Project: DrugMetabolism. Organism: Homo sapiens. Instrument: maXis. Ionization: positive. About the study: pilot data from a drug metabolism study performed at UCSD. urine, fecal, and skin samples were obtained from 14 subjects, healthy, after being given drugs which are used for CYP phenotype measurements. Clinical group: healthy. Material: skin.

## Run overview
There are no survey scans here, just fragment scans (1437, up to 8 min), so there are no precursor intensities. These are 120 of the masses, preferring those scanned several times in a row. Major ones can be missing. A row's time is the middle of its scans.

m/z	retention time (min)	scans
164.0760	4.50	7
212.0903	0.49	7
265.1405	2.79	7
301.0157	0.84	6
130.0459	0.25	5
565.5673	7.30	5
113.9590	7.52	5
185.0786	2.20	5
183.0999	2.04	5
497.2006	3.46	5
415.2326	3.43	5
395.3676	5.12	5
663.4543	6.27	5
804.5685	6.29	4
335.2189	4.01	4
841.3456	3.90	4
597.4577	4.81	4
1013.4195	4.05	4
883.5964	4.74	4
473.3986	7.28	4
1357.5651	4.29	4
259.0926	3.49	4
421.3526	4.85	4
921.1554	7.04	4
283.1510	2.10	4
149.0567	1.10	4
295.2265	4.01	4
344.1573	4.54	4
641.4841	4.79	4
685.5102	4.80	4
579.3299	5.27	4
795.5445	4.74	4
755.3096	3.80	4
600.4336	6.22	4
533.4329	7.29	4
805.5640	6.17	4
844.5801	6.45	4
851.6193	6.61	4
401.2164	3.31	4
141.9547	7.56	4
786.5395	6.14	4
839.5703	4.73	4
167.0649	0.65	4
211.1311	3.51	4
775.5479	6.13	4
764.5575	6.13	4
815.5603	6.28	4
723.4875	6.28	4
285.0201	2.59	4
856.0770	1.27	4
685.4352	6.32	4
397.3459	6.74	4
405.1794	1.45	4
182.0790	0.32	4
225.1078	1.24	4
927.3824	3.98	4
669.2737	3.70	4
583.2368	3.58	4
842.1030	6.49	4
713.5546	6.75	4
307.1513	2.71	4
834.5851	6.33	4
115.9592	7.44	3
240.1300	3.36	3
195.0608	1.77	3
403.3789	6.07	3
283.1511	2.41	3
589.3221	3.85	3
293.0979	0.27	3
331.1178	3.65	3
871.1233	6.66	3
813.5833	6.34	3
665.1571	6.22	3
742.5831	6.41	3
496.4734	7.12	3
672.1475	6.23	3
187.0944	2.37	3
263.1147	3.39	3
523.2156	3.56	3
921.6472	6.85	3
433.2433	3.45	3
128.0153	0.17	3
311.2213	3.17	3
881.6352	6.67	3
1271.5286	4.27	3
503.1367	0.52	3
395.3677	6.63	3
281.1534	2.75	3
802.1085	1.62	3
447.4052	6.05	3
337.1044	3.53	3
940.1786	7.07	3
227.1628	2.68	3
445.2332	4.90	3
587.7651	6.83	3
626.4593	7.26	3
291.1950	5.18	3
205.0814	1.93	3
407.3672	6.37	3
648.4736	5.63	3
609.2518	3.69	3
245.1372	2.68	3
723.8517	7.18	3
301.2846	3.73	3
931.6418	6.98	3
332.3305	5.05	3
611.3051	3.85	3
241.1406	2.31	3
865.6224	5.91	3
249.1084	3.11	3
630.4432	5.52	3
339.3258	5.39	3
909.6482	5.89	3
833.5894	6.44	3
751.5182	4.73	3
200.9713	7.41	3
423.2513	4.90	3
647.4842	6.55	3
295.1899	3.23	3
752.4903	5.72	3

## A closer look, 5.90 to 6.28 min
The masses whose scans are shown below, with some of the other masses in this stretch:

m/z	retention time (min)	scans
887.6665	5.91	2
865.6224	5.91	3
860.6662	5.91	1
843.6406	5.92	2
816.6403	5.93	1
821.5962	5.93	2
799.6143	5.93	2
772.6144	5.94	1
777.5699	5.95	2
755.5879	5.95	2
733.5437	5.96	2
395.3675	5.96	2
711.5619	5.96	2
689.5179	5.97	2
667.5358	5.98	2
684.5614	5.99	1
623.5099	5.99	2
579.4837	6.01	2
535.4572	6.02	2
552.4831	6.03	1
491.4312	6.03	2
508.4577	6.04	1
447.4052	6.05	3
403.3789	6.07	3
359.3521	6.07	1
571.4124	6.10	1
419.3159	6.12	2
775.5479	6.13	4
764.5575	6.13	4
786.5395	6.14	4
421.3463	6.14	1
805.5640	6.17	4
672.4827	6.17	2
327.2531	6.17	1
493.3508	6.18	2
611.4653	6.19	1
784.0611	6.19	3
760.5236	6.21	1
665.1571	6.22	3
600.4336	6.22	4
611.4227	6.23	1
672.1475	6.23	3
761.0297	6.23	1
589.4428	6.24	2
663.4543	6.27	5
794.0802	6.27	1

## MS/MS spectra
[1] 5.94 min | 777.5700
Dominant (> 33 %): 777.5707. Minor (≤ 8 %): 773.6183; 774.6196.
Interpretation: Ion formula C40H82NaO12+; adduct and structure open. This ion alone may not settle the call.

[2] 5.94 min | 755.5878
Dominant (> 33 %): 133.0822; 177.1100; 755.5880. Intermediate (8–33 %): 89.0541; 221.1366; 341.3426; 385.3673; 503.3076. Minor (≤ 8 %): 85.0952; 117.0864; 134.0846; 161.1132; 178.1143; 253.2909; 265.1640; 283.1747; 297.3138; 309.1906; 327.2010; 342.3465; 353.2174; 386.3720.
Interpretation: Ion formula C40H83O12+; adduct and structure open. Likely class: Organooxygen compounds.
Peak formulas, by exact mass:
755.5880 = C40H83O12+ (precursor)
503.3076 = C22H47O12+
385.3673 = C24H49O3+
353.2174 = C16H33O8+
341.3426 = C22H45O2+
327.2010 = C14H31O8+
309.1906 = C14H29O7+
297.3138 = C20H41O+
283.1747 = C12H27O7+
265.1640 = C12H25O6+
221.1366 = C10H21O5+
177.1100 = C8H17O4+

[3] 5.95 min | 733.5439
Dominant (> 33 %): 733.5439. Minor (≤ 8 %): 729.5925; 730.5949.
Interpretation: Ion formula probably C38H78NaO11+. This ion alone may not settle the call.

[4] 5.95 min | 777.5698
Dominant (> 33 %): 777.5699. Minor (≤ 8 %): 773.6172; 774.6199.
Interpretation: Ion formula C40H82NaO12+; adduct and structure open. This ion alone may not settle the call.

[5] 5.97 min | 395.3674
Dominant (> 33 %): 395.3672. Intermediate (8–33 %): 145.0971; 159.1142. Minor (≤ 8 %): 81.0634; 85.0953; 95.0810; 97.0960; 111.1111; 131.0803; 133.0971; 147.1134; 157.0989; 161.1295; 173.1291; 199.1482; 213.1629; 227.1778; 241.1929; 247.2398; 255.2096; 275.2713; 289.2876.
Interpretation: Ion formula probably C29H47+. This scan alone may not settle the call.

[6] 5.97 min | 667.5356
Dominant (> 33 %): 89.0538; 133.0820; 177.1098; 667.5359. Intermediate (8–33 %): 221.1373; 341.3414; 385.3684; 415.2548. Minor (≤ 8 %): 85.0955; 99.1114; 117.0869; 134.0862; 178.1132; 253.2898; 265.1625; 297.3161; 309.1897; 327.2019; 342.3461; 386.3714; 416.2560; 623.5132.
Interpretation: Ion formula probably C36H75O10+.
Peak formulas, by exact mass:
667.5359 = C36H75O10+ (precursor)
415.2548 = C18H39O10+
385.3684 = C24H49O3+
341.3414 = C22H45O2+
327.2019 = C14H31O8+
309.1897 = C14H29O7+
297.3161 = C20H41O+
265.1625 = C12H25O6+
253.2898 = C18H37+

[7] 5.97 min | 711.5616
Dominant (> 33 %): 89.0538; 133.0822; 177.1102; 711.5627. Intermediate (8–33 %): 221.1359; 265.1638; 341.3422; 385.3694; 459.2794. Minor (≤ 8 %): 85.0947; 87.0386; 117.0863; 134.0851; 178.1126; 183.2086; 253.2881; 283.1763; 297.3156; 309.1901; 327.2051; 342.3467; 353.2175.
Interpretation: Ion C38H79O11+, likely [M+H]+ of C38H78O11; structure open. Likely class: Organooxygen compounds.
Peak formulas, by exact mass:
711.5627 = C38H79O11+ (precursor)
459.2794 = C20H43O11+
385.3694 = C24H49O3+
353.2175 = C16H33O8+
341.3422 = C22H45O2+
309.1901 = C14H29O7+
297.3156 = C20H41O+
283.1763 = C12H27O7+
265.1638 = C12H25O6+
253.2881 = C18H37+
183.2086 = C13H27+
Candidates for C38H78O11 [M+H]+, with the chance of each:
CCCCCCCCCCCCCCCCCCOCCOCCOCCOCCOCCOCCOCCOCCOCCOCCO 44%
none of these 56%

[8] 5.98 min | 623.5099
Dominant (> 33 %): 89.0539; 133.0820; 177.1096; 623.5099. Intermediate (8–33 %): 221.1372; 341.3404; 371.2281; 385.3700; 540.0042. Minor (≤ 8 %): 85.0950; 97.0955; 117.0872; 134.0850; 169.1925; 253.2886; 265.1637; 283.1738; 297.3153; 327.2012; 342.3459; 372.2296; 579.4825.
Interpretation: Ion C34H71O9+, likely [M+H]+ of C34H70O9; structure open.

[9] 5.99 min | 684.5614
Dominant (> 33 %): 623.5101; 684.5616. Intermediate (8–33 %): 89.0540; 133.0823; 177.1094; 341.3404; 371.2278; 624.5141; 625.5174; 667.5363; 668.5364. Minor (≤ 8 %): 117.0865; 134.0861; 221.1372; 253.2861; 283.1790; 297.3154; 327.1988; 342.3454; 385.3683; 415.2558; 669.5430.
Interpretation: Ion formula probably C36H78NO10+. This ion alone may not settle the call.
Peak formulas, by exact mass:
684.5616 = C36H78NO10+ (precursor)
667.5363 = C36H75O10+ loss of NH3
623.5101 = C34H71O9+ loss of C2H7NO
415.2558 = C18H39O10+
371.2278 = C16H35O9+
341.3404 = C22H45O2+
253.2861 = C18H37+

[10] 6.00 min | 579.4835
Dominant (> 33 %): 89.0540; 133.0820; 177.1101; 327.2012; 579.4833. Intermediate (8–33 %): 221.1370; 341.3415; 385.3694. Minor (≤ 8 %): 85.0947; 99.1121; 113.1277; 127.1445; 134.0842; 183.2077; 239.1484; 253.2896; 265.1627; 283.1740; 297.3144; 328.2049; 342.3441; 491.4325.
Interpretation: Ion formula C32H67O8+; adduct and structure open.

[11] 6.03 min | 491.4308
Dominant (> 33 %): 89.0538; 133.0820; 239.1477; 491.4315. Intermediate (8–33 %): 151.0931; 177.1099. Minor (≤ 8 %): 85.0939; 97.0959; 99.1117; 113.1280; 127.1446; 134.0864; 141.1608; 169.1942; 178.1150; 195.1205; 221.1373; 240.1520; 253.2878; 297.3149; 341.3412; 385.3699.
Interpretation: Ion formula C28H59O6+; adduct and structure open.

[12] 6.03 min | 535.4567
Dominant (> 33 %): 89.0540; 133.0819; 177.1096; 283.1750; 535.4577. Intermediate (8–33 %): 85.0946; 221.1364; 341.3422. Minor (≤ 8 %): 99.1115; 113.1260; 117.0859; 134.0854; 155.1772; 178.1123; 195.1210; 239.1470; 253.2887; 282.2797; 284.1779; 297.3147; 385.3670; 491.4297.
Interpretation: Ion C30H63O7+, likely [M+H]+ of C30H62O7; structure open.

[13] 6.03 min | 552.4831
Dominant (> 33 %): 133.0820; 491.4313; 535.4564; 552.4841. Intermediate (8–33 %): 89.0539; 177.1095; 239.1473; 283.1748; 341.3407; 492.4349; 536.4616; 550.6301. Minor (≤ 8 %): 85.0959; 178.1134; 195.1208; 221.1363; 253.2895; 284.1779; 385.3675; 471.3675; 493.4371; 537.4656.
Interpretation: Comes out with scan 12, and together they fit one molecule, C30H62O7, as [M+H]+ there and [M+NH4]+ here. So this ion is probably C30H66NO7+.
Peak formulas, by exact mass:
552.4841 = C30H66NO7+ (precursor)
535.4564 = C30H63O7+ loss of NH3
491.4313 = C28H59O6+ loss of C2H7NO
283.1748 = C12H27O7+
239.1473 = C10H23O6+
195.1208 = C8H19O5+
Candidates for C30H62O7 [M+NH4]+, with the chance of each:
CCCCCCCCCCCCCCCCCCOCCOCCOCCOCCOCCOCCO 49%
none of these 51%

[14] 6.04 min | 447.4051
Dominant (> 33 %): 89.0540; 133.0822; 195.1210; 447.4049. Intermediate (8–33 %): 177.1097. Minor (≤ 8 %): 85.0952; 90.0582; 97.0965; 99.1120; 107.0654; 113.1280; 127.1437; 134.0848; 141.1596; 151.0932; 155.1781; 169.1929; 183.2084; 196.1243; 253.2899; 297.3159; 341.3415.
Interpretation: Ion C26H55O5+, likely [M+H]+ of C26H54O5; structure open.

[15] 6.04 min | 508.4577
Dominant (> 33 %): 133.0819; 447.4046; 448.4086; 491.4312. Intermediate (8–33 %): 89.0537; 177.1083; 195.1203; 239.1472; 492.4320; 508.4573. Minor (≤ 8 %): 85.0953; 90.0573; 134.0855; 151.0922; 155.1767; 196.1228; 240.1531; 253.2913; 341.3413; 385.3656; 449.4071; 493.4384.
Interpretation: Ion formula probably C28H62NO6+. This ion alone may not settle the call.
Peak formulas, by exact mass:
508.4573 = C28H62NO6+ (precursor)
491.4312 = C28H59O6+ loss of NH3
447.4046 = C26H55O5+ loss of C2H7NO
239.1472 = C10H23O6+
195.1203 = C8H19O5+

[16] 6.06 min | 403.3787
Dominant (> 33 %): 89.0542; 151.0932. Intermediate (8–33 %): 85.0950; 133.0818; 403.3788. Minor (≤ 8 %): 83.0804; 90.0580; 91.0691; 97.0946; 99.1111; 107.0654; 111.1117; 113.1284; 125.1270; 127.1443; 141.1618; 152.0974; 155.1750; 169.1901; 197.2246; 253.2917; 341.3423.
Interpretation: Ion formula probably C24H51O4+. This scan alone may not settle the call. Much of the strong signal is not assigned to this ion.

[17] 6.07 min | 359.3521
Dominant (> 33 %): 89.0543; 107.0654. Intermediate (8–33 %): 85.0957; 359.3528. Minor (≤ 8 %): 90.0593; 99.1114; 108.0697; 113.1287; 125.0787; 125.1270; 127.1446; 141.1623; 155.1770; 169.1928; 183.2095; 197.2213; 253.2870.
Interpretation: Ion formula C22H47O3+; adduct and structure open. This scan alone may not settle the call. Much of the strong signal is not assigned to this ion.

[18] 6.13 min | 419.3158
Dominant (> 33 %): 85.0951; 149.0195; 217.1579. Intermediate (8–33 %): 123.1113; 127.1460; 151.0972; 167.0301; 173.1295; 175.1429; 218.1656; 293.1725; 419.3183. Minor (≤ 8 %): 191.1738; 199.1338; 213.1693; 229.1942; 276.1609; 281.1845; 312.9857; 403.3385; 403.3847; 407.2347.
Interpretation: Ion C26H43O4+, likely [M+H]+ of C26H42O4; structure open. Much of the strong signal is not assigned to this ion.

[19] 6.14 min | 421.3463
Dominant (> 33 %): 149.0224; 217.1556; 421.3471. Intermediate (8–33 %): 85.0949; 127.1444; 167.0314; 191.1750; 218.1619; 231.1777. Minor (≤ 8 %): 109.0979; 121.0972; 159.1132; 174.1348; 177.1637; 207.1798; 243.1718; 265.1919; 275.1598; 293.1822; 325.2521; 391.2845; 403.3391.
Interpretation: Ion formula probably C30H45O+. This scan alone may not settle the call.

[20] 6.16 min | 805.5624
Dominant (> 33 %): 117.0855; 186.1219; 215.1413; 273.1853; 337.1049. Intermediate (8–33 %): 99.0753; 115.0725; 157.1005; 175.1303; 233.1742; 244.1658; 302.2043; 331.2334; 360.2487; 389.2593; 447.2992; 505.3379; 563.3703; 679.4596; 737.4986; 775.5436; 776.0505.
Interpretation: Mass differences fit CH2O to 775.5436, C5H8 to 737.4986.

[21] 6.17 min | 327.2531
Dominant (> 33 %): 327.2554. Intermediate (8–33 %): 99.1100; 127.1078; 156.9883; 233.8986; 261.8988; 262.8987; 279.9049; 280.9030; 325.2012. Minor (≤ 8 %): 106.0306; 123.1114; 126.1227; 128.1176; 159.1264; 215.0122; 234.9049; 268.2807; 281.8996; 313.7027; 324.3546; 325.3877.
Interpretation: Ion formula probably C19H35O4+. This scan alone may not settle the call.

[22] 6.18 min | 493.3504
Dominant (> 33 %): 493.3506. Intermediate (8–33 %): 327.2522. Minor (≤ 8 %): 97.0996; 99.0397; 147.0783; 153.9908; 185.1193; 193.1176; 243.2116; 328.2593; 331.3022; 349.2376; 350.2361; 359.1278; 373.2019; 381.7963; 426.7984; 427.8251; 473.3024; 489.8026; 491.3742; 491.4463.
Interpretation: Ion formula probably C27H50NaO6+.
Peak formulas, by exact mass:
493.3506 = C27H50NaO6+ (precursor)
243.2116 = C18H27+
193.1176 = C10H18NaO2+
99.0397 = C3H8NaO2+
97.0996 = C7H13+

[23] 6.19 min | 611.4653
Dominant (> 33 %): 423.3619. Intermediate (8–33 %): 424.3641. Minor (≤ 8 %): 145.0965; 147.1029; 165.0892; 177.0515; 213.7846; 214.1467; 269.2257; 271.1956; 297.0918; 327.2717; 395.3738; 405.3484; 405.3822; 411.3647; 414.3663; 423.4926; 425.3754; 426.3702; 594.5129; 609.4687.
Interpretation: Ion C39H63O5+, likely [M+H]+ of C39H62O5; structure open. Likely class: Prenol lipids.
Peak formulas, by exact mass:
425.3754 = C30H49O+
423.3619 = C30H47O+

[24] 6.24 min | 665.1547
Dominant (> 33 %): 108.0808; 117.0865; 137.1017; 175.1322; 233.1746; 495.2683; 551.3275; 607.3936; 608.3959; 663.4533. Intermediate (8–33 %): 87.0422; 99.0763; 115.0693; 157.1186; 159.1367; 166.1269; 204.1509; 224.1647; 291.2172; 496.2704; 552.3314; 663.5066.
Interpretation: Fragments with one fitting formula: 108.0808 C7H10N+, 87.0422 C4H7O2+.

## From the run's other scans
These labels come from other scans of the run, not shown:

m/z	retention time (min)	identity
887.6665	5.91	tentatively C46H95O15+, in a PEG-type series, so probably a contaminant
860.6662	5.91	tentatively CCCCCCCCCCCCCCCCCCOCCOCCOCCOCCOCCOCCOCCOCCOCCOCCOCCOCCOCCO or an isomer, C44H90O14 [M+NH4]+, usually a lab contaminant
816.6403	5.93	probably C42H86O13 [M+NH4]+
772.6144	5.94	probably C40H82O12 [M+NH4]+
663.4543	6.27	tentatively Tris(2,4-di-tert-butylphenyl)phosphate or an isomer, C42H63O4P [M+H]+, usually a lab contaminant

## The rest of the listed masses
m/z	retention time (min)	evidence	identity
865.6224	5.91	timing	probably [M+Na]+ of the molecule that gives 860.6662 (C44H90O14), usually a lab contaminant
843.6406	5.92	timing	probably [M+H]+ of the molecule that gives 860.6662 (C44H90O14), usually a lab contaminant
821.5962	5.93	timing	probably [M+Na]+ of the molecule that gives 816.6403 (C42H86O13)
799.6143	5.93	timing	probably [M+H]+ of the molecule that gives 816.6403 (C42H86O13)
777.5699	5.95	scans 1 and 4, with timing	probably [M+Na]+ of the molecule that gives 772.6144 (C40H82O12)
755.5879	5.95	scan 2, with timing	probably [M+H]+ of the molecule that gives 772.6144 (C40H82O12)
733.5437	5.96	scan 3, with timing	probably [M+Na]+ of the molecule that gives 711.5619 (C38H78O11), in a PEG-type series, so probably a contaminant
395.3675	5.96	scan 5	tentatively C29H47+
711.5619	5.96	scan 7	probably C38H78O11 [M+H]+, in a PEG-type series, so probably a contaminant
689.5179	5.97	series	probably a PEG-type polymer or detergent, one of a series with steps of C2H4O
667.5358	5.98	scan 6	tentatively C36H75O10+, in a PEG-type series, so probably a contaminant
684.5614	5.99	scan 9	tentatively C36H78NO10+
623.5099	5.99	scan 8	probably C34H70O9 [M+H]+, in a PEG-type series, so probably a contaminant
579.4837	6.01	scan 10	probably C32H67O8+, in a PEG-type series, so probably a contaminant
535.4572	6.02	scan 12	probably C30H62O7 [M+H]+, in a PEG-type series, so probably a contaminant
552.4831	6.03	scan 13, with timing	probably [M+NH4]+ of the molecule that gives 535.4572 (C30H62O7), in a PEG-type series, so probably a contaminant
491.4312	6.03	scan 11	probably C28H59O6+, in a PEG-type series, so probably a contaminant
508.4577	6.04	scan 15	tentatively C28H62NO6+
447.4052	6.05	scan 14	probably C26H54O5 [M+H]+, in a PEG-type series, so probably a contaminant
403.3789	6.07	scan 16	tentatively C24H51O4+ (the spectrum may be mixed), in a PEG-type series, so probably a contaminant
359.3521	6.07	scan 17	probably C22H47O3+ (the spectrum may be mixed), in a PEG-type series, so probably a contaminant
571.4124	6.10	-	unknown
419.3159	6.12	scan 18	probably C26H42O4 [M+H]+ (the spectrum may be mixed)
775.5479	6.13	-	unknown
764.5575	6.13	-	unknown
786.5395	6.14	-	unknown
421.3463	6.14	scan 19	tentatively C30H45O+
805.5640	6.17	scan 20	unknown
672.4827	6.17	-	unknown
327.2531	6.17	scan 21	tentatively C19H35O4+
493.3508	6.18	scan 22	tentatively C27H50NaO6+
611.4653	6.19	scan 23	probably C39H62O5 [M+H]+
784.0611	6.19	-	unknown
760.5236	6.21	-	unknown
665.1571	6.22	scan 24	unknown
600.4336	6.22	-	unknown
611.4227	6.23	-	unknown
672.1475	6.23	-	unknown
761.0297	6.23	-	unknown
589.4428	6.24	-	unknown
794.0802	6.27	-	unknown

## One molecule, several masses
- At 5.91 min, 3 masses probably come from one molecule, tentatively CCCCCCCCCCCCCCCCCCOCCOCCOCCOCCOCCOCCOCCOCCOCCOCCOCCOCCOCCO or an isomer (C44H90O14), usually a lab contaminant: 860.6662 [M+NH4]+, 843.6406 [M+H]+ and 865.6224 [M+Na]+.
- At 5.93 min, 3 masses probably come from one molecule, C42H86O13: 816.6403 [M+NH4]+, 799.6143 [M+H]+ and 821.5962 [M+Na]+.
- At 5.94 min, 3 masses probably come from one molecule, C40H82O12: 772.6144 [M+NH4]+, 755.5879 [M+H]+ and 777.5699 [M+Na]+.
- At 5.96 min, 2 masses probably come from one molecule, C38H78O11, in a PEG-type series, so probably a contaminant: 711.5619 [M+H]+ and 733.5437 [M+Na]+.
- At 6.02 min, 2 masses probably come from one molecule, C30H62O7, in a PEG-type series, so probably a contaminant: 535.4572 [M+H]+ and 552.4831 [M+NH4]+.